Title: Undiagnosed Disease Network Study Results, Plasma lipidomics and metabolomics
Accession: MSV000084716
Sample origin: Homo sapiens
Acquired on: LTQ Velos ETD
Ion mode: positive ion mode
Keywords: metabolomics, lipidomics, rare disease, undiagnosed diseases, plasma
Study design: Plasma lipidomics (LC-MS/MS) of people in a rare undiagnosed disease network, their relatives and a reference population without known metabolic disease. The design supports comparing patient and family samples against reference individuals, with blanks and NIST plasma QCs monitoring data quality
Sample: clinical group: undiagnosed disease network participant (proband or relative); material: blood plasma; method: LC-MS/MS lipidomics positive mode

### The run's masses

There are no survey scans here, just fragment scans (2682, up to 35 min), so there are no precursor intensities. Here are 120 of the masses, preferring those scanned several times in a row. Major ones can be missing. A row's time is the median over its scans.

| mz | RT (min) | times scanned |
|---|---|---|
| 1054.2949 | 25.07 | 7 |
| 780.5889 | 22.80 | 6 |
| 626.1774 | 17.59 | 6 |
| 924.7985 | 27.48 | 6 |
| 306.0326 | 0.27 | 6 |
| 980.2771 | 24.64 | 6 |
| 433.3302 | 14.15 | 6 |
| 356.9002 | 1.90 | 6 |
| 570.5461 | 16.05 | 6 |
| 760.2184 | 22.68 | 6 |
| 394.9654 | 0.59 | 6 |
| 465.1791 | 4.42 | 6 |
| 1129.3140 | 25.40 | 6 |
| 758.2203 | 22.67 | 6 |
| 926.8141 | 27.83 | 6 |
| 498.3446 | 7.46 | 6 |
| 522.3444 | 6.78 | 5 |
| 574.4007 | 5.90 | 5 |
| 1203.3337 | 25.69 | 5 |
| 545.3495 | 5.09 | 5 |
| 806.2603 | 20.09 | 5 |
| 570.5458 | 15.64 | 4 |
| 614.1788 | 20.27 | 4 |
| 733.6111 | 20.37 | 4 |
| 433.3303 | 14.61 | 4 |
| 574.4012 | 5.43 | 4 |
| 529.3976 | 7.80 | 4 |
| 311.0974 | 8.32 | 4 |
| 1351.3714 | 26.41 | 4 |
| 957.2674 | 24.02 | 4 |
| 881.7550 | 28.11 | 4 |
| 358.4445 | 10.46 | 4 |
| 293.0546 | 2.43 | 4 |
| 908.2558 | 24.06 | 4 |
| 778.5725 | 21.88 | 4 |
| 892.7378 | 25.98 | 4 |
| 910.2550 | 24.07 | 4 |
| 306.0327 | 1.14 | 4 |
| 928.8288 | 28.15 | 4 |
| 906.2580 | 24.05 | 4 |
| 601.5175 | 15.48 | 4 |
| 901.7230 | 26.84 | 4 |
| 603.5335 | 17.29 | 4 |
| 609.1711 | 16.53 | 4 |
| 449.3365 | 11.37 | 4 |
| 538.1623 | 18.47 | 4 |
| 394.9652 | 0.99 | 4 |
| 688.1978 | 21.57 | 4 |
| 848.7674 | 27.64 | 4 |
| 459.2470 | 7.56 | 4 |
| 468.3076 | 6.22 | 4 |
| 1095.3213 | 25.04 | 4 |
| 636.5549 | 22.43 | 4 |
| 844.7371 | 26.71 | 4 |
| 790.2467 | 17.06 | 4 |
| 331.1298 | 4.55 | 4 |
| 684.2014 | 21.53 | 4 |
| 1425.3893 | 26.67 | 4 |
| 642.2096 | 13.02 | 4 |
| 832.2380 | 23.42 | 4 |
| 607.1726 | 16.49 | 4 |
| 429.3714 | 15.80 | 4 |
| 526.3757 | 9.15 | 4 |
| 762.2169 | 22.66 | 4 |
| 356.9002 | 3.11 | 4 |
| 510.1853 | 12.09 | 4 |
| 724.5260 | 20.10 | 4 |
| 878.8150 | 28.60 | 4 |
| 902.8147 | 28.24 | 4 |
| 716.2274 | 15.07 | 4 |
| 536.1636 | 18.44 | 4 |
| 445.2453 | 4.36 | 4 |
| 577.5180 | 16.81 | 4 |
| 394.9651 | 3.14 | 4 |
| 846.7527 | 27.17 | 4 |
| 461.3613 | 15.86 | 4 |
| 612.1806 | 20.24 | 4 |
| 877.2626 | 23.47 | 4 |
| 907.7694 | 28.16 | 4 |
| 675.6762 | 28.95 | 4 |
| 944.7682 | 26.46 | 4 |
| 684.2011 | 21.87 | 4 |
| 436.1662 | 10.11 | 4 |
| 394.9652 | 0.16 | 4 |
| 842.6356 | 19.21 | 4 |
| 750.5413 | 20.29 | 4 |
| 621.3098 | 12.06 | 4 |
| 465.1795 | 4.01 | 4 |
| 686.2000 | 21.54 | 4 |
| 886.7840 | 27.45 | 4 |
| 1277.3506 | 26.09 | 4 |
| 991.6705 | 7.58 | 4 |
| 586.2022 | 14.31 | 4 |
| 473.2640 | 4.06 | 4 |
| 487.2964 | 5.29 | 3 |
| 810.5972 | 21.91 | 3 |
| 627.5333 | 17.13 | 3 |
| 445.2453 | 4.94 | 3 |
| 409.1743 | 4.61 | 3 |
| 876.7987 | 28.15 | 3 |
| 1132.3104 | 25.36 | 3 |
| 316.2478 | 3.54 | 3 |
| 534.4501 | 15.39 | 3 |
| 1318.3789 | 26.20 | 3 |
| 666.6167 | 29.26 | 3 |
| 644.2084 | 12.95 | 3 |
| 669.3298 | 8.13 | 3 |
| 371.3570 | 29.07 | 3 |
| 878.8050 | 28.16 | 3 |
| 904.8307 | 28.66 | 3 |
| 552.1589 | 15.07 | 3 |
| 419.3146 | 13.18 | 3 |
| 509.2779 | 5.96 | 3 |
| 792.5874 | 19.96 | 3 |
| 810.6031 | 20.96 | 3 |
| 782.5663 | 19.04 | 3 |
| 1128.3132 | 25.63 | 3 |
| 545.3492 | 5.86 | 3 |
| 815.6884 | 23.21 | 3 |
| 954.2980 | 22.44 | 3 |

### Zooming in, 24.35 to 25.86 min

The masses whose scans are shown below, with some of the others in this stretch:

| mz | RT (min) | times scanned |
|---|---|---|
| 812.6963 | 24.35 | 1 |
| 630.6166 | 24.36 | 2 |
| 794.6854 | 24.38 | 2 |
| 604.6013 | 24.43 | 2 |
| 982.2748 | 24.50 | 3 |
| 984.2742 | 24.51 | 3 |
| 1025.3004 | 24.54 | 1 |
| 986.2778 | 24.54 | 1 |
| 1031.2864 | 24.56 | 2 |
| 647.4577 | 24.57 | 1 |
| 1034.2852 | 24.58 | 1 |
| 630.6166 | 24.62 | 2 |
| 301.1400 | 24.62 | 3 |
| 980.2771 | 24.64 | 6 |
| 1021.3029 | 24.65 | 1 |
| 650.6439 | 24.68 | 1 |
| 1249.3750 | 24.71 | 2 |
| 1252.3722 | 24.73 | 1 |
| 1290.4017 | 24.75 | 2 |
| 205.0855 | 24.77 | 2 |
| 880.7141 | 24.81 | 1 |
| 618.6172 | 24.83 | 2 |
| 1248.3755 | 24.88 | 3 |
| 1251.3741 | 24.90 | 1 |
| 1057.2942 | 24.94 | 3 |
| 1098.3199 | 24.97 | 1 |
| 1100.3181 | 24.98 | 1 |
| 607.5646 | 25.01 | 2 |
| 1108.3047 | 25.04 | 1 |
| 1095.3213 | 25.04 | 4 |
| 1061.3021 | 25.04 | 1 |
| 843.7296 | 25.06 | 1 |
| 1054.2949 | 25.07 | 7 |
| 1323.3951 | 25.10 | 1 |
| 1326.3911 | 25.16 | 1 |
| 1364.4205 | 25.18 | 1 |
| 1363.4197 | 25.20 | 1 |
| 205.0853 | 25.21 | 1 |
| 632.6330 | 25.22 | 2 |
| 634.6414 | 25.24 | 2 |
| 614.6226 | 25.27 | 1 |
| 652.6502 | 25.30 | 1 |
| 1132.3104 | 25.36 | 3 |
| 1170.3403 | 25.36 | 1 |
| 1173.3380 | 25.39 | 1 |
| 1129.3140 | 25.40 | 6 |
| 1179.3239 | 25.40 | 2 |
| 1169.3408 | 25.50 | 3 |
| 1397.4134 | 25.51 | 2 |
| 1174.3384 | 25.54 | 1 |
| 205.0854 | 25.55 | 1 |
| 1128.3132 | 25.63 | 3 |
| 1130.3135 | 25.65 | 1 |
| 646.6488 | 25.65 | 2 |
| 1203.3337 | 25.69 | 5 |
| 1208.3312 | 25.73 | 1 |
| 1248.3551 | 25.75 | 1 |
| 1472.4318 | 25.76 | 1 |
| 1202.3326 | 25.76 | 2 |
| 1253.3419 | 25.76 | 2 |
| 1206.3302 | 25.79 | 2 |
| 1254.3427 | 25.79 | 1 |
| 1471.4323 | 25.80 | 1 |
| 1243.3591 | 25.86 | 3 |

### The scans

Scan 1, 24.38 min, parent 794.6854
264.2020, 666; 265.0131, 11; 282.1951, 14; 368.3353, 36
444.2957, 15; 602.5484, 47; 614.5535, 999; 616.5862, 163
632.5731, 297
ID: Ion formula C48H92NO7+; adduct and structure open. A better scan would help confirm this.

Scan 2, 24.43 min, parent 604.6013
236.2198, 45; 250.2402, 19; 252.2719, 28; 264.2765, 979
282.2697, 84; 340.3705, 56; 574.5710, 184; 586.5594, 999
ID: Ion formula C40H78NO2+; adduct and structure open. A better scan would help confirm this. Some main peaks are unassigned, so the spectrum may be mixed.

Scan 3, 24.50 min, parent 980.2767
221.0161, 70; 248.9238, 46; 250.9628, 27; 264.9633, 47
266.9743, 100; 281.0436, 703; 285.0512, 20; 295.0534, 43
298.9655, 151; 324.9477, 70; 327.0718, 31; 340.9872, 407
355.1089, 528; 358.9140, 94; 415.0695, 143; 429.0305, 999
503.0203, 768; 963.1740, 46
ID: Likely formula C45H51NO22 ([M+Na]+, ion C45H51NNaO22+). A better scan would help confirm this. (p = 0.77).
Fragment ions:
281.0436 C16H9O5+
340.9872 C8H7NO14+•
355.1089 C25H16NaO+
415.0695 C11H20NaO15+

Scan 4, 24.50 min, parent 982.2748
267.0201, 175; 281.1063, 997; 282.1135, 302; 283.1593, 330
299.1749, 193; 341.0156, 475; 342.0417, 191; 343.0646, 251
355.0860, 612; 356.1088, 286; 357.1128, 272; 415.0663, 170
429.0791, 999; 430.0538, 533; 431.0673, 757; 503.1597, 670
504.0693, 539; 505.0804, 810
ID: Likely siloxane background ion. A better scan would help confirm this. (p = 0.93)

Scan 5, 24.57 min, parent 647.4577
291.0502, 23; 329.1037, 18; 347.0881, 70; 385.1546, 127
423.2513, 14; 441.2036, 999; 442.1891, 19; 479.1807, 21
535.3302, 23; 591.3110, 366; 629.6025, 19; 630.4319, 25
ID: Ion formula C42H64O3P+; adduct and structure open. A better scan would help confirm this. Some main peaks are unassigned, so the spectrum may be mixed.

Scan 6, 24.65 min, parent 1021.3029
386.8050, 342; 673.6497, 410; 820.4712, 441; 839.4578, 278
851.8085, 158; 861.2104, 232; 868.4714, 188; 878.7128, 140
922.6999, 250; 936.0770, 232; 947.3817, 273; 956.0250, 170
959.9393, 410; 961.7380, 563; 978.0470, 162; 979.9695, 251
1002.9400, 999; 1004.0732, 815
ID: Ion formula probably C47H54N2NaO22+. This ion alone may not settle the call. Some main peaks are unassigned, so the spectrum may be mixed.

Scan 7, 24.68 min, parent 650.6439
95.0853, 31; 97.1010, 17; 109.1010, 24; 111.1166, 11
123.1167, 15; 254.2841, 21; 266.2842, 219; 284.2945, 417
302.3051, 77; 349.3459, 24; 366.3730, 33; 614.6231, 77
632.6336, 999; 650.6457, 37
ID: A weak lead: Cer 42:1;O2, C42H83NO3, [M+H]+. (p = 0.67).
Fragment ions:
266.2842 C18H36N+
284.2945 C18H38NO+
302.3051 C18H40NO2+
614.6231 C42H80NO+
632.6336 C42H82NO2+
650.6457 precursor

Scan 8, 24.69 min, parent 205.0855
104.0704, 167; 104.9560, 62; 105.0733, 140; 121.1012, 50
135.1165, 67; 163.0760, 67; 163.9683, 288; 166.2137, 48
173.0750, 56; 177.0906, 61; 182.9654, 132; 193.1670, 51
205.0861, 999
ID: Ion formula probably C12H13O3+. A better scan would help confirm this.

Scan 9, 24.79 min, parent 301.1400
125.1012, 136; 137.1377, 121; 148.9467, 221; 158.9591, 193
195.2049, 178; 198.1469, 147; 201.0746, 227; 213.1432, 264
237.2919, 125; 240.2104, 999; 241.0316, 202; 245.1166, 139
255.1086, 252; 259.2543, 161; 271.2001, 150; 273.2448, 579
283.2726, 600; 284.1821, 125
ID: Ion formula probably C16H22NaO4+. A better scan would help confirm this. Some main peaks are unassigned, so the spectrum may be mixed.

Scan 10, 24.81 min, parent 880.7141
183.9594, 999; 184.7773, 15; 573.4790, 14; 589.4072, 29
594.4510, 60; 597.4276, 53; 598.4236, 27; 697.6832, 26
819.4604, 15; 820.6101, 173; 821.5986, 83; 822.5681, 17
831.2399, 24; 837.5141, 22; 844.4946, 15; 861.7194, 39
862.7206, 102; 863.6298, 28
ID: Ion formula probably C52H99NO7P+. A better scan would help confirm this.

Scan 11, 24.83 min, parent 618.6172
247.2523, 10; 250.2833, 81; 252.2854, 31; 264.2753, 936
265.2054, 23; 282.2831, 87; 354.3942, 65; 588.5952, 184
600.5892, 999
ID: Ion formula C41H80NO2+; adduct and structure open. A better scan would help confirm this. Some main peaks are unassigned, so the spectrum may be mixed.

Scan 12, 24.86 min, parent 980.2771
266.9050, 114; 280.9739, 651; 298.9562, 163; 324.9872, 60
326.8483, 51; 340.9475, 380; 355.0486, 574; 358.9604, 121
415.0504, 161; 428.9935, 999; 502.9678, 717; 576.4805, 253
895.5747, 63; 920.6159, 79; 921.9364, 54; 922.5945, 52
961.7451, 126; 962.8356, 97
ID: Likely formula C45H51NO22 ([M+Na]+, ion C45H51NNaO22+). A better scan would help confirm this. (p = 0.93).
Fragment ions:
355.0486 C9H16NaO13+
428.9935 C15H9O15+
502.9678 C12H9NO21+•

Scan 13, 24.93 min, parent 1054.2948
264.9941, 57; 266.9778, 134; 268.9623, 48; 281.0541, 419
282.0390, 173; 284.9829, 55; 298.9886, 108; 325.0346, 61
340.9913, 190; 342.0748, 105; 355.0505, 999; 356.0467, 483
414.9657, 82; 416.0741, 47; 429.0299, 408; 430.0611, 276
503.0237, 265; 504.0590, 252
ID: Likely siloxane background ion. A better scan would help confirm this. (p = 0.93)

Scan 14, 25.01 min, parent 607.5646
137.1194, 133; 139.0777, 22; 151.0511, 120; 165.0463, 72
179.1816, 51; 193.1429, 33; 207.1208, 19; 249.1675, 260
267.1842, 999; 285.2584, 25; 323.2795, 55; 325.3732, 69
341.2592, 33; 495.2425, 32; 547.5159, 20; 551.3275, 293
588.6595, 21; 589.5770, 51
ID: Ion formula C39H75O4+; adduct and structure open. A better scan would help confirm this. Some main peaks are unassigned, so the spectrum may be mixed.

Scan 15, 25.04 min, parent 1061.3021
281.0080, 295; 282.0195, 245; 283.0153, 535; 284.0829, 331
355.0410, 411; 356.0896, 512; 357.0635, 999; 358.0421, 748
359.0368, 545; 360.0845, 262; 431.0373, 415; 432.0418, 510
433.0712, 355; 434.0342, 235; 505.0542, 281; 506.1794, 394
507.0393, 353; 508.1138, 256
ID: Likely siloxane background ion. A better scan would help confirm this. (p = 0.93)

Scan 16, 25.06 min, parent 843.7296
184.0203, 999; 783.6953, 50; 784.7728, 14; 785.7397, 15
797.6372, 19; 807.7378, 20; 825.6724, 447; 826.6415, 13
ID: Ion formula probably C49H100N2O6P+.

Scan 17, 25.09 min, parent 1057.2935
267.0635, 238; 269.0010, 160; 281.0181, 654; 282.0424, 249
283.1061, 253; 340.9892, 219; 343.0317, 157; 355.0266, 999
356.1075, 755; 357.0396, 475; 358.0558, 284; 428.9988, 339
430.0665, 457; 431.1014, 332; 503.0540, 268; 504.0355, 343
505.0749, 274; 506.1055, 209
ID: Likely siloxane background ion. A better scan would help confirm this. (p = 0.93)

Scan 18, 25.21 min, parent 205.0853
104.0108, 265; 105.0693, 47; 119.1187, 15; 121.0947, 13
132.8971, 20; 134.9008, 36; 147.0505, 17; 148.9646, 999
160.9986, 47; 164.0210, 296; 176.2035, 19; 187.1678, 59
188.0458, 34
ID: Ion formula C12H13O3+; adduct and structure open. A better scan would help confirm this. Some main peaks are unassigned, so the spectrum may be mixed.

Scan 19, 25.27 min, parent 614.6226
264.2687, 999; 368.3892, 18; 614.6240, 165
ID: Probably Cer 42:1;O2, C42H83NO3, as [M+H-2H2O]+. (p = 0.88).
Fragment ions:
264.2687 C18H34N+
614.6240 precursor

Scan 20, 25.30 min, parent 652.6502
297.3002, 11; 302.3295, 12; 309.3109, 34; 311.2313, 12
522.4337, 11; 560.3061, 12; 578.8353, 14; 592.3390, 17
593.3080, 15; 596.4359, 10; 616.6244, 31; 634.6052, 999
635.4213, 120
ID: Likely inorganic or metal-containing ion. A better scan would help confirm this. (p = 0.78)

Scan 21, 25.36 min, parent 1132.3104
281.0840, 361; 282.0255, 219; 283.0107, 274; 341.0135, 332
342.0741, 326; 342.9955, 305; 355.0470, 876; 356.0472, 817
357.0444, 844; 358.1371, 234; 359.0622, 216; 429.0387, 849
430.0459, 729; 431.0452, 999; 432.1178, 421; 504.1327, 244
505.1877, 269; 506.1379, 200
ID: Likely siloxane background ion. A better scan would help confirm this. (p = 0.93)

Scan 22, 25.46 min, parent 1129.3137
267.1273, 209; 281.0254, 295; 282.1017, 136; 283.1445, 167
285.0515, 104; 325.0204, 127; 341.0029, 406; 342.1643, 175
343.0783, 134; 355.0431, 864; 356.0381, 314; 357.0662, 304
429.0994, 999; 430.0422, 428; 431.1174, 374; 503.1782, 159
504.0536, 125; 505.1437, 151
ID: Likely siloxane background ion. A better scan would help confirm this. (p = 0.93)

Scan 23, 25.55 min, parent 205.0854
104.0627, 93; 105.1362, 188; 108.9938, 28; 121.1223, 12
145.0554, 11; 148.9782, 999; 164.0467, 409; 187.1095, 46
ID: Ion formula probably C12H13O3+. Some main peaks are unassigned, so the spectrum may be mixed.

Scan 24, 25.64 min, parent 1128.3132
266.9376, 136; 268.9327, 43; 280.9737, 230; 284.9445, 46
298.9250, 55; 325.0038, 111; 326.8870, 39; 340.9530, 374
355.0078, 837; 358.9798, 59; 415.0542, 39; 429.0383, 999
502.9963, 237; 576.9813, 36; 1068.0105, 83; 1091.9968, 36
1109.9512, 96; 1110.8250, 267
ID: Likely siloxane background ion. A better scan would help confirm this. (p = 0.93)

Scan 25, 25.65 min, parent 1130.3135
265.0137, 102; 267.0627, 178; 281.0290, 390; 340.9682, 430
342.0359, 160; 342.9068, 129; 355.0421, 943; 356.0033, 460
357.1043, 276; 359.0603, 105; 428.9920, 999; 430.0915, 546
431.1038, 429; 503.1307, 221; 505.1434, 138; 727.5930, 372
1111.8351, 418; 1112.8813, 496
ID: Likely siloxane background ion. A better scan would help confirm this. (p = 0.93)

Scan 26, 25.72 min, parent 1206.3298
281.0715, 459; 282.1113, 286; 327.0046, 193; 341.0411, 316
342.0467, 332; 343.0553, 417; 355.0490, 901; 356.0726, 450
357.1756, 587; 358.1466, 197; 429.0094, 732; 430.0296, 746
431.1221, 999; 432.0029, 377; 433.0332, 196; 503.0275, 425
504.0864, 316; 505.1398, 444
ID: Likely siloxane background ion. A better scan would help confirm this. (p = 0.93)

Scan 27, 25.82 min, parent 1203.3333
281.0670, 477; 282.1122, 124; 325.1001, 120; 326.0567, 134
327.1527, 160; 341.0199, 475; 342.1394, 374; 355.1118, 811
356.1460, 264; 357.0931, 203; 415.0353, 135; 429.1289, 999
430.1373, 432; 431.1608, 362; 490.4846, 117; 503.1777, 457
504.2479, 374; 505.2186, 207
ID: Likely siloxane background ion. A better scan would help confirm this. (p = 0.93)

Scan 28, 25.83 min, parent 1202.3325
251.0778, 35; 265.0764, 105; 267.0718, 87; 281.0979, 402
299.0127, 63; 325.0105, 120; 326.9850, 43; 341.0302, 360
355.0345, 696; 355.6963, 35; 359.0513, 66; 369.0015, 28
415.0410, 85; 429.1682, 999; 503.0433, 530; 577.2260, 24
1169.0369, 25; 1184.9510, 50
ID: Likely siloxane background ion. A better scan would help confirm this. (p = 0.93)

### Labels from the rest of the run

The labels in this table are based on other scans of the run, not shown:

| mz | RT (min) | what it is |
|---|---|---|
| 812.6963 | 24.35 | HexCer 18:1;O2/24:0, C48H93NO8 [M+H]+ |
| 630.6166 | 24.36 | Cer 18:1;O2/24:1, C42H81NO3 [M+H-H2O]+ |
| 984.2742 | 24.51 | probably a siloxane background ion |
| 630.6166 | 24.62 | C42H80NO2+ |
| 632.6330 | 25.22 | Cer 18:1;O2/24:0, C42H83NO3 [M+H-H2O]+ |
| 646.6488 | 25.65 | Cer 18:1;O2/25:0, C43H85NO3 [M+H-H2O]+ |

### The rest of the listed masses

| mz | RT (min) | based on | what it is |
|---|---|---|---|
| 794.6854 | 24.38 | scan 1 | probably C48H92NO7+ |
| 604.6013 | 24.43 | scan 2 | probably C40H78NO2+ (the spectrum may be mixed) |
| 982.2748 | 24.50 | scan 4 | probably a siloxane background ion |
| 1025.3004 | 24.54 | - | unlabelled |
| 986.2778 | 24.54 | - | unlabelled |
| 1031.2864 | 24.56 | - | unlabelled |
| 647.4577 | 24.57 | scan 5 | probably C42H64O3P+ (the spectrum may be mixed) |
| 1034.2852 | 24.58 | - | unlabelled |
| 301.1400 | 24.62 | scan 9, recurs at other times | tentatively C16H22NaO4+ (the spectrum may be mixed) (perhaps background, or a peak's tail) |
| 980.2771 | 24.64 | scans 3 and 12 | probably C45H51NO22 [M+Na]+ |
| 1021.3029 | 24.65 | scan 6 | tentatively C47H54N2NaO22+ (the spectrum may be mixed) |
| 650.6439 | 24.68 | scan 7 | tentatively Cer 42:1;O2, C42H83NO3 [M+H]+ |
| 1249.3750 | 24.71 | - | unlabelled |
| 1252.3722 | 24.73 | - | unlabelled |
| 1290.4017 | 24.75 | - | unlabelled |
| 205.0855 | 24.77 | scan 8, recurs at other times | tentatively C12H13O3+ (perhaps background, or a peak's tail) |
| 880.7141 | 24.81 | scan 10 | tentatively C52H99NO7P+ |
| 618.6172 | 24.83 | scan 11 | probably C41H80NO2+ (the spectrum may be mixed) |
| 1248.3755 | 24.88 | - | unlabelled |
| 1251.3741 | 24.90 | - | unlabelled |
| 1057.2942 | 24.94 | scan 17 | probably a siloxane background ion |
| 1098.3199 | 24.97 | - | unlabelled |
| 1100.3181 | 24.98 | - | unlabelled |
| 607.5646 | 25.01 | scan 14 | probably C39H75O4+ (the spectrum may be mixed) |
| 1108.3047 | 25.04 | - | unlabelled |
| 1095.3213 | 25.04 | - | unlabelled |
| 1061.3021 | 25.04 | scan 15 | probably a siloxane background ion |
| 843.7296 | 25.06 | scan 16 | tentatively C49H100N2O6P+ |
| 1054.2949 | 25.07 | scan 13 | probably a siloxane background ion |
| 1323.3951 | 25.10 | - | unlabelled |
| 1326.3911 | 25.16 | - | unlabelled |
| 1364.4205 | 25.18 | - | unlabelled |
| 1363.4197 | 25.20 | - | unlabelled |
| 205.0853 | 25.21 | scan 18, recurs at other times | probably C12H13O3+ (the spectrum may be mixed) (perhaps background, or a peak's tail) |
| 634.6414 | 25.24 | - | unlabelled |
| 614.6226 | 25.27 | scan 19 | likely Cer 42:1;O2, C42H83NO3 [M+H-2H2O]+ |
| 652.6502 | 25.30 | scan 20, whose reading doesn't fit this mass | unlabelled |
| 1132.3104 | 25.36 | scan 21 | probably a siloxane background ion |
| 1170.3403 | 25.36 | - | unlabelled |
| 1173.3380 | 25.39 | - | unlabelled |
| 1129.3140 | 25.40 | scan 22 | probably a siloxane background ion |
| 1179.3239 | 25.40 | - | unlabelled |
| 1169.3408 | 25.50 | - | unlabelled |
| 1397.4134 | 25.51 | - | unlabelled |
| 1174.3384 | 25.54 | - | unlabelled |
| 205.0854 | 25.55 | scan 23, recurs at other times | tentatively C12H13O3+ (the spectrum may be mixed) (perhaps background, or a peak's tail) |
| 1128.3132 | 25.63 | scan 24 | probably a siloxane background ion |
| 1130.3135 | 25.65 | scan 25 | probably a siloxane background ion |
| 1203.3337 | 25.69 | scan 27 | probably a siloxane background ion |
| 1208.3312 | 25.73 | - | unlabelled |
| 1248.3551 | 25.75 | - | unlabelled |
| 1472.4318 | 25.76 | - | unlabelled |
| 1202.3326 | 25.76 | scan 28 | probably a siloxane background ion |
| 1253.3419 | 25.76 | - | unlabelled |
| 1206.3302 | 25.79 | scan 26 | probably a siloxane background ion |
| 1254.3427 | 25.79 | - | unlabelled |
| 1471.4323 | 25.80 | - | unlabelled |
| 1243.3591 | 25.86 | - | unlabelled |